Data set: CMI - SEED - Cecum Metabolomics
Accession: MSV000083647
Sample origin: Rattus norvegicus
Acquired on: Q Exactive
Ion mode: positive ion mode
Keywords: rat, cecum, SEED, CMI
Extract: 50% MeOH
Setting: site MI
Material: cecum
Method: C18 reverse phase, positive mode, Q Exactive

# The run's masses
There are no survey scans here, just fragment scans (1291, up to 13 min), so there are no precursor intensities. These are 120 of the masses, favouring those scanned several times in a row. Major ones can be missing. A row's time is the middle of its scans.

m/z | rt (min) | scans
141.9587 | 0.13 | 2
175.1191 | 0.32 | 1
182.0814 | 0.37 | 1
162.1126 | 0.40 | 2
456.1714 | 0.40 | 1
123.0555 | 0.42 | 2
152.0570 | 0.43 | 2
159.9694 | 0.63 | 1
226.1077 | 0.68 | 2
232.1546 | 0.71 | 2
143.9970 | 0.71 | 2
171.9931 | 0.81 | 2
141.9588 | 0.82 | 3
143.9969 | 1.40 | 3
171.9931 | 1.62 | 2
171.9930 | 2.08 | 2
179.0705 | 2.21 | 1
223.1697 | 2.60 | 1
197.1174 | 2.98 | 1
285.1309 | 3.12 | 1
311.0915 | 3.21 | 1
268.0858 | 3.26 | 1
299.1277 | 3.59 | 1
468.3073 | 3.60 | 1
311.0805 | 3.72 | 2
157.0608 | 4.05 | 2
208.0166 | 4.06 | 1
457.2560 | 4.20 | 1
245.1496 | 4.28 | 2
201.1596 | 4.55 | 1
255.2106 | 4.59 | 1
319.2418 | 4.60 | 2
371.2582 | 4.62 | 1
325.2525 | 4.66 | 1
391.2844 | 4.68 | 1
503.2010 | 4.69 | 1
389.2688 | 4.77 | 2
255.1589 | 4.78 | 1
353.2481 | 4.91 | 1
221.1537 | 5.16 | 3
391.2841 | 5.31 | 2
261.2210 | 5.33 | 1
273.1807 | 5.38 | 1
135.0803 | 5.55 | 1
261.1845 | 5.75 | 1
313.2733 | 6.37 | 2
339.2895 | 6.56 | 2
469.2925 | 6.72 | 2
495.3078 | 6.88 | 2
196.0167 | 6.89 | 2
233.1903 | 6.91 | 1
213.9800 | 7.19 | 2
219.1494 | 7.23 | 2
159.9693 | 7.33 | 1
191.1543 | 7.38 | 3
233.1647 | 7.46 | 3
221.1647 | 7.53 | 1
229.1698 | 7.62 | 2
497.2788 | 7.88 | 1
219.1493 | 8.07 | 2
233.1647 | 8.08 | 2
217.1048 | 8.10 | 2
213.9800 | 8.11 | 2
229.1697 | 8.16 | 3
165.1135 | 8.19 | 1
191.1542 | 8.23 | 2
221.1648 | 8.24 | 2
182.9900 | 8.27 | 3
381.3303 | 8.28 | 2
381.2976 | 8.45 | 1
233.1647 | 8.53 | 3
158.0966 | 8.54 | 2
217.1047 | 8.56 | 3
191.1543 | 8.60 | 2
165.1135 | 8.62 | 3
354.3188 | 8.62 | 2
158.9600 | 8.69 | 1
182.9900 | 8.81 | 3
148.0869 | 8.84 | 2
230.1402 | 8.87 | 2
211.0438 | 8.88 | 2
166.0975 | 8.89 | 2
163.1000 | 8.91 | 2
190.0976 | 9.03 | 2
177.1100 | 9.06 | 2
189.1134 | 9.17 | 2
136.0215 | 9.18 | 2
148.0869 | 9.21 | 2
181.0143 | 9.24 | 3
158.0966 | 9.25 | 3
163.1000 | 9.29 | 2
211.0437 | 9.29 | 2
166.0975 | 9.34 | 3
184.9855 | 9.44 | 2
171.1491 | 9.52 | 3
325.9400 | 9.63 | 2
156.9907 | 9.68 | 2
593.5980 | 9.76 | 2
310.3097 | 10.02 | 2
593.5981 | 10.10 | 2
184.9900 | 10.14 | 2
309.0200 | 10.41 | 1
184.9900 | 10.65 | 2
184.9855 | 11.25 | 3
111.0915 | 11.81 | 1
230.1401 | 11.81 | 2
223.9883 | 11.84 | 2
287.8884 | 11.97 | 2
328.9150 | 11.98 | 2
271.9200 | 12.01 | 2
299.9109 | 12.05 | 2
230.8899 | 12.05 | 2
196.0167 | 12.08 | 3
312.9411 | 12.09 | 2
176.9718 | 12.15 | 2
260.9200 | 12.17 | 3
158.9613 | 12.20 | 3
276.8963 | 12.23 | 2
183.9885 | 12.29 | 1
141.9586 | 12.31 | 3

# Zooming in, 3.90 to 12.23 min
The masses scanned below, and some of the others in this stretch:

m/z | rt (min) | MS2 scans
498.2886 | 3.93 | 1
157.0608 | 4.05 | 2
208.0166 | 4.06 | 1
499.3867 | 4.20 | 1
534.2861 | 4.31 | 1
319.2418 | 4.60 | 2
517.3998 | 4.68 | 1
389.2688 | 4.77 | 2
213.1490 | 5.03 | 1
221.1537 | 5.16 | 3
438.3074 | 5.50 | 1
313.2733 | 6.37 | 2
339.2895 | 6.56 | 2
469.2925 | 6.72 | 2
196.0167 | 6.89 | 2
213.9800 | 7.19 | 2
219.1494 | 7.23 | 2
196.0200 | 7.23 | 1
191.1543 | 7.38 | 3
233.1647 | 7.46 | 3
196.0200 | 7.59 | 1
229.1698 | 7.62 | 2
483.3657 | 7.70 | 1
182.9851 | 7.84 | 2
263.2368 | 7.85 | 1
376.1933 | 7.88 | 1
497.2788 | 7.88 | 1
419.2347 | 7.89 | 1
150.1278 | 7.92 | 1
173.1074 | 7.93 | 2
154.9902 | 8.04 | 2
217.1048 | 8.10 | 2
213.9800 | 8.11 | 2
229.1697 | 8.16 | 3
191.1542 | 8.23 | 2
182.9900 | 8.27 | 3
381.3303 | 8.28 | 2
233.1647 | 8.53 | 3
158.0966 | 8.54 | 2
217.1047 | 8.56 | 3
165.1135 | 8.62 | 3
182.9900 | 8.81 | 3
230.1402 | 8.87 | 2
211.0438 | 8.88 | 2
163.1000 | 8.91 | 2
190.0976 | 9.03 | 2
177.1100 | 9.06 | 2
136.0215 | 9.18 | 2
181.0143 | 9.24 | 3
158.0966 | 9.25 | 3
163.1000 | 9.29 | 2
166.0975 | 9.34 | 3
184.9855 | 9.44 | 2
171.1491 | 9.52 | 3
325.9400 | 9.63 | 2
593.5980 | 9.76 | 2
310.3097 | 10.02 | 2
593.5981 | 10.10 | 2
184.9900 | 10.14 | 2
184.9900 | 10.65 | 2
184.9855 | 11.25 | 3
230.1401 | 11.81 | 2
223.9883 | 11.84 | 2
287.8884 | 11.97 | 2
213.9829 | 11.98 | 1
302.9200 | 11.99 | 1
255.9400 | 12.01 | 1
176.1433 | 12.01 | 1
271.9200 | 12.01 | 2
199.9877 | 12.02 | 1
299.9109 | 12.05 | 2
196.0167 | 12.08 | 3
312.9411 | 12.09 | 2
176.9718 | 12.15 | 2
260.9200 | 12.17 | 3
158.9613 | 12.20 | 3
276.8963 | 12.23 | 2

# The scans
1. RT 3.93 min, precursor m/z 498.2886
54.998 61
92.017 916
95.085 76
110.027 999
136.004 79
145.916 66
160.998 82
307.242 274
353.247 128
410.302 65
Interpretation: Best ion formula, uncertain: C26H44NO6S+. Estimated probability 0.88. Likely class: Steroids and steroid derivatives.
Annotated peaks: 353.247: C24H33O2+; 307.242: C23H31+; 110.027: C2H8NO2S+; 95.085: C7H11+; 92.017: C2H6NOS+

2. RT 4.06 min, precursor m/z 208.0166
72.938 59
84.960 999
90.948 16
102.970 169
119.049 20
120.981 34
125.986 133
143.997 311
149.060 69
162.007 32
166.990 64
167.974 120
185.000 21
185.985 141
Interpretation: Likely inorganic or metal-containing ion. Estimated probability 0.80.

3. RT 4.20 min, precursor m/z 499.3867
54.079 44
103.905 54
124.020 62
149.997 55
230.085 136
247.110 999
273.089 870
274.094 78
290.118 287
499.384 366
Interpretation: Composition C29H52N2NaO3+; not identified further. This ion alone may not settle the call.

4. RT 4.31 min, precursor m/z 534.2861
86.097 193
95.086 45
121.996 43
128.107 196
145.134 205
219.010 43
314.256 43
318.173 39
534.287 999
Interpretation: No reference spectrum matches. Formula: undetermined. Low-mass fragments fit 145.134 C7H17N2O+, 128.107 C7H14NO+, 95.086 C7H11+, 86.097 C5H12N+. Often a marker: 86.097 (leucine or isoleucine immonium); isomers are possible.

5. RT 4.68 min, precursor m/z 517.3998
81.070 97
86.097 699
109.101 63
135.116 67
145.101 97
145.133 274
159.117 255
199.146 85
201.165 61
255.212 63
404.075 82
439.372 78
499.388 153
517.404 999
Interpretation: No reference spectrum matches. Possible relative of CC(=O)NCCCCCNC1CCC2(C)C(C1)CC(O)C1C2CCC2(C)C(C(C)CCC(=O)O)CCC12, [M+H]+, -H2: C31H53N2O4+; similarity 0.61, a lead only. Formula: undetermined. Losses from the precursor: H2O to 499.388. Low-mass fragments fit 159.117 C12H15+, 145.101 C11H13+, 109.101 C8H13+, 86.097 C5H12N+, 81.070 C6H9+. Often a marker: 86.097 (leucine or isoleucine immonium); isomers are possible.

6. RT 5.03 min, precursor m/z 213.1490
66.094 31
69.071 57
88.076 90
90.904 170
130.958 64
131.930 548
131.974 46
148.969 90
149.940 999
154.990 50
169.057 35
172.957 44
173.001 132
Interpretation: Likely inorganic or metal-containing ion. Estimated probability 0.80.

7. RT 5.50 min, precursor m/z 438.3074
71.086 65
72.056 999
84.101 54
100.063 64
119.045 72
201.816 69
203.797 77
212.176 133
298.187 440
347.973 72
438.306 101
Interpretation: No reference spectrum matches. Formula: undetermined. Low-mass fragments fit 71.086 C5H11+.

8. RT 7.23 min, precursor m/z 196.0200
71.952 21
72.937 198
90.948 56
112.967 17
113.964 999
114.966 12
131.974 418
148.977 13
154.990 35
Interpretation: Likely inorganic or metal-containing ion. Estimated probability 0.80.

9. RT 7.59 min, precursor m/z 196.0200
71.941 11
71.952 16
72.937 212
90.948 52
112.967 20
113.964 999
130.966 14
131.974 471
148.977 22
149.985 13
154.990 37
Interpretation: Likely inorganic or metal-containing ion. Estimated probability 0.80.

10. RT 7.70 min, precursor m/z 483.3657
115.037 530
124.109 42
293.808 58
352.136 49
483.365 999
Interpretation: Best ion formula, uncertain: C26H52NaO6+. Estimated probability 0.52.
Annotated peaks: 483.365: precursor; 115.037: C3H8NaO3+

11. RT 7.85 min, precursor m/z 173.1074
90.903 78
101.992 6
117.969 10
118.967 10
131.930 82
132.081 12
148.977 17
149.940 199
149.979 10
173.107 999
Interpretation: Likely inorganic or metal-containing ion. Estimated probability 0.80.

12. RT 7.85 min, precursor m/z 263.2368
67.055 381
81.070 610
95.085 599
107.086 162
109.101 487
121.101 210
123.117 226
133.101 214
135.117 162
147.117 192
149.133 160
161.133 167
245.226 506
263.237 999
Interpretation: Composition C18H31O+; not identified further. Estimated probability 1.00. Likely class: Fatty Acyls.
Annotated peaks: 263.237: precursor; 245.226: C18H29+; 161.133: C12H17+; 149.133: C11H17+; 147.117: C11H15+; 135.117: C10H15+; 133.101: C10H13+; 123.117: C9H15+; 121.101: C9H13+; 109.101: C8H13+; 107.086: C8H11+; 95.085: C7H11+; 81.070: C6H9+; 67.055: C5H7+

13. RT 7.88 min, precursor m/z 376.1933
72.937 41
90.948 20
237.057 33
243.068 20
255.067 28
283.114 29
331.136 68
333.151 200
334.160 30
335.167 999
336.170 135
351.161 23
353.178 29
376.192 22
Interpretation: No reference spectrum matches. Formula candidates: C21H30NO3S+, score 0.13.

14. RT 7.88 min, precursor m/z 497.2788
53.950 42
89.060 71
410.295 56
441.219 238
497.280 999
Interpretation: Composition C28H43NaO4P+; not identified further. This ion alone may not settle the call.

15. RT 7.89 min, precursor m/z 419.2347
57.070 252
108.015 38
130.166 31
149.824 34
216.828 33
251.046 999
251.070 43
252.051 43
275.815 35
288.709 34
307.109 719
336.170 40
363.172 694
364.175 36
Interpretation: Tentatively CC(C)(C)c1ccc(OP(=O)(O)Oc2ccccc2C(C)(C)C)c(C(C)(C)C)c1 or a related isomer (C24H35O4P, [M+H]+). Estimated probability 0.51. Likely class: Organic phosphoric acids and derivatives.
Ranked candidates for C24H35O4P [M+H]+: 0.22 CC(C)(C)c1ccc(OP(=O)(O)Oc2ccccc2C(C)(C)C)c(C(C)(C)C)c1; 0.05 CC(C)(C)c1ccc(OP(=O)(O)Oc2ccc(C(C)(C)C)cc2C(C)(C)C)cc1 (in silico); 0.73 something else
Annotated peaks: 363.172: C20H28O4P+; 307.109: C16H20O4P+; 251.046: C12H12O4P+; 57.070: C4H9+

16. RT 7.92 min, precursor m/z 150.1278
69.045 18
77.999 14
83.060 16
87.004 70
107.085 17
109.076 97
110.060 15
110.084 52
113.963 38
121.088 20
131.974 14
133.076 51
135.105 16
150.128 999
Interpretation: Composition C10H16N+; not identified further.

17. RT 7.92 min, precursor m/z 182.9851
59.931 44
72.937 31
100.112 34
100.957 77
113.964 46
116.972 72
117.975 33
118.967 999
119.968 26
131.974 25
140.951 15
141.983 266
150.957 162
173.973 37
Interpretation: Likely inorganic or metal-containing ion. Estimated probability 0.80.

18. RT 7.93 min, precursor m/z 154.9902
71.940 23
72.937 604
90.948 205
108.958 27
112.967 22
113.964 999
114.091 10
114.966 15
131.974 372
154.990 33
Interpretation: Likely inorganic or metal-containing ion. Estimated probability 0.80.

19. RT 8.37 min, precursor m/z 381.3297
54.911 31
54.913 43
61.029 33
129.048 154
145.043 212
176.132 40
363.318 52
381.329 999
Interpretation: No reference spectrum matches. Formula: undetermined. Losses from the precursor: H2O to 363.318. Low-mass fragments fit 61.029 C2H5O2+.

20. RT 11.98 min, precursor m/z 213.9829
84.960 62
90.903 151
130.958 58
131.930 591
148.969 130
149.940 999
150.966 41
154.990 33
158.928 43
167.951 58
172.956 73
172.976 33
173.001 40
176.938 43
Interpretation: Likely inorganic or metal-containing ion. Estimated probability 0.80.

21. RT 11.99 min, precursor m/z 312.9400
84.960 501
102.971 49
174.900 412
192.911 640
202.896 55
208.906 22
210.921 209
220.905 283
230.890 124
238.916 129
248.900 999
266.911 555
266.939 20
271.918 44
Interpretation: Likely inorganic or metal-containing ion. Estimated probability 0.80.

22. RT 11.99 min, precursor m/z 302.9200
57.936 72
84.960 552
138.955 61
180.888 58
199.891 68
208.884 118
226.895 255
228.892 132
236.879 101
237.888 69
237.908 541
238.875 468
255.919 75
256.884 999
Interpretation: Likely inorganic or metal-containing ion. Estimated probability 0.80.

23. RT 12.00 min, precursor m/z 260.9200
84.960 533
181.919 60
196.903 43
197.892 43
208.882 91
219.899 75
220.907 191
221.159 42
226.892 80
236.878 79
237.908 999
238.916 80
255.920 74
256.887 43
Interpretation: Likely inorganic or metal-containing ion. Estimated probability 0.80.

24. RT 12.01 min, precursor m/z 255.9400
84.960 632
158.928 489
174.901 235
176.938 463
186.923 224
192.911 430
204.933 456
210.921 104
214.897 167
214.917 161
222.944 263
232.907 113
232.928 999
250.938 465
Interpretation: Likely inorganic or metal-containing ion. Estimated probability 0.80.

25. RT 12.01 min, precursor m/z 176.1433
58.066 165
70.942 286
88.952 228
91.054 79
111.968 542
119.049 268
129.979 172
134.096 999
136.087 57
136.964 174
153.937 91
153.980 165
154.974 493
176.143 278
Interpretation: Composition C12H18N+; not identified further. This scan alone may not settle the call. Some main peaks are unassigned, so the spectrum may be mixed.

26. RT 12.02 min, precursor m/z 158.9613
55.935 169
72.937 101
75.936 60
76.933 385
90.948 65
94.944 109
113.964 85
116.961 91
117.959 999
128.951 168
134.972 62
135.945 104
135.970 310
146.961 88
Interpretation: Likely salt cluster ion. Estimated probability 0.80.

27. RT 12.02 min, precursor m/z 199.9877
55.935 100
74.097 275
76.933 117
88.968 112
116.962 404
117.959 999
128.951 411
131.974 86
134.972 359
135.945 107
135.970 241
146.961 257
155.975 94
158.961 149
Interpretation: Likely inorganic or metal-containing ion. Estimated probability 0.80.

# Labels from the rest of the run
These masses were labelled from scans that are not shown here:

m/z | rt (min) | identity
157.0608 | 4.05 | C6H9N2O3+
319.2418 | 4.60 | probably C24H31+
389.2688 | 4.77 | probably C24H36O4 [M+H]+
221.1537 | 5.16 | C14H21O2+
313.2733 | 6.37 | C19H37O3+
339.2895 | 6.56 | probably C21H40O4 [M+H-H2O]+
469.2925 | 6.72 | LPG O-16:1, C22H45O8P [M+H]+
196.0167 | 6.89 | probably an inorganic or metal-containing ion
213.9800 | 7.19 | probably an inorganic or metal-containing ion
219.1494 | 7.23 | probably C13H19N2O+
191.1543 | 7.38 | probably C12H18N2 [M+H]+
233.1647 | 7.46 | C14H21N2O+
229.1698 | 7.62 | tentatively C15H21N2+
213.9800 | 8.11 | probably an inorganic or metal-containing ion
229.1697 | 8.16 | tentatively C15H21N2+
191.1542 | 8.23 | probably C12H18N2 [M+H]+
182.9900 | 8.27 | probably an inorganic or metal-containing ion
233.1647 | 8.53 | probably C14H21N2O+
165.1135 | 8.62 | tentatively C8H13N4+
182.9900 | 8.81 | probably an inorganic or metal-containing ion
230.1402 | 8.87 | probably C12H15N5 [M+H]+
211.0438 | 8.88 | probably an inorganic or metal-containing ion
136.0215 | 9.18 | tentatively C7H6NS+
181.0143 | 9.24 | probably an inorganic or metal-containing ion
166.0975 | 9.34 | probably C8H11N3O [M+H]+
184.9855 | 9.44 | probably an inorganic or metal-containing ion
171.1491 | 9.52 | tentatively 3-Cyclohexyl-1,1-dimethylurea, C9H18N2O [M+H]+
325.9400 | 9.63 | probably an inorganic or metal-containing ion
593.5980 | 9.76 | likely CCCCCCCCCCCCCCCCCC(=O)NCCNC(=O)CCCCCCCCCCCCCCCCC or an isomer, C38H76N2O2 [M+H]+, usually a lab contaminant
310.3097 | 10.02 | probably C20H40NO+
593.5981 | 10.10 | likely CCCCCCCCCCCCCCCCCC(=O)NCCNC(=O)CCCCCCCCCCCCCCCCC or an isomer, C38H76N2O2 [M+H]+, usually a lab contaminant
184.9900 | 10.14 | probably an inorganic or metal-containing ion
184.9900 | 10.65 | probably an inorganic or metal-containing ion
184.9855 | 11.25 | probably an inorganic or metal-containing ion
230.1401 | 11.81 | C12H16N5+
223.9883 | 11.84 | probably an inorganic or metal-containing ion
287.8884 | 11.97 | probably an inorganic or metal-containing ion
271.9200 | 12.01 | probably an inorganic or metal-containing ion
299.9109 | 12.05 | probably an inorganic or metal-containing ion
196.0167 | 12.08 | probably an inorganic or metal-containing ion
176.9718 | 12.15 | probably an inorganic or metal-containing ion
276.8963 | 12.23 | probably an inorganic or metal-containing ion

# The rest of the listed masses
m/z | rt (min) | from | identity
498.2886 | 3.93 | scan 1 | tentatively C26H44NO6S+
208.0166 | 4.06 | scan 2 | probably an inorganic or metal-containing ion
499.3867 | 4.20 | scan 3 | probably C29H52N2NaO3+
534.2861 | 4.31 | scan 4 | no label
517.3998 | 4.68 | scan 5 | no label
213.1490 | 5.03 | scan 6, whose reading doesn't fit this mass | no label
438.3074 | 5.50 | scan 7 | no label
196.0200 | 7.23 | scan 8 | probably an inorganic or metal-containing ion
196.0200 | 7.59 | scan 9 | probably an inorganic or metal-containing ion
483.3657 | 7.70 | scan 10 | tentatively C26H52NaO6+
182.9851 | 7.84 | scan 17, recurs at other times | probably an inorganic or metal-containing ion (perhaps background, or a peak's tail)
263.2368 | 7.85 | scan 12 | C18H31O+
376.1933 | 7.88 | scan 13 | no label
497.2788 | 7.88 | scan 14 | probably C28H43NaO4P+
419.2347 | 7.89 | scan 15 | tentatively CC(C)(C)c1ccc(OP(=O)(O)Oc2ccccc2C(C)(C)C)c(C(C)(C)C)c1 or an isomer, C24H35O4P [M+H]+, usually a lab contaminant
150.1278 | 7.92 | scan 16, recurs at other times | probably C10H16N+ (perhaps background, or a peak's tail)
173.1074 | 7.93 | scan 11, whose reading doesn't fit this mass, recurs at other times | no label (perhaps background, or a peak's tail)
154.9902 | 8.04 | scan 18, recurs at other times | probably an inorganic or metal-containing ion (perhaps background, or a peak's tail)
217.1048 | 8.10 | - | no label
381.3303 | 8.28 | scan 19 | no label
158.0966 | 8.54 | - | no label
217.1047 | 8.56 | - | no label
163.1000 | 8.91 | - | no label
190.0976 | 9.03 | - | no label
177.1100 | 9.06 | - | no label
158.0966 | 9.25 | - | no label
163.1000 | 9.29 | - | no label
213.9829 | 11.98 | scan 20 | probably an inorganic or metal-containing ion
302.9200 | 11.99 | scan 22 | probably an inorganic or metal-containing ion
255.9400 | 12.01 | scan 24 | probably an inorganic or metal-containing ion
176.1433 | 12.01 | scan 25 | probably C12H18N+ (the spectrum may be mixed)
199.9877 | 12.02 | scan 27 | probably an inorganic or metal-containing ion
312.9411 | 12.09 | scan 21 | probably an inorganic or metal-containing ion
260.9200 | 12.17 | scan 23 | probably an inorganic or metal-containing ion
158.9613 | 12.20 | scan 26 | probably a salt cluster ion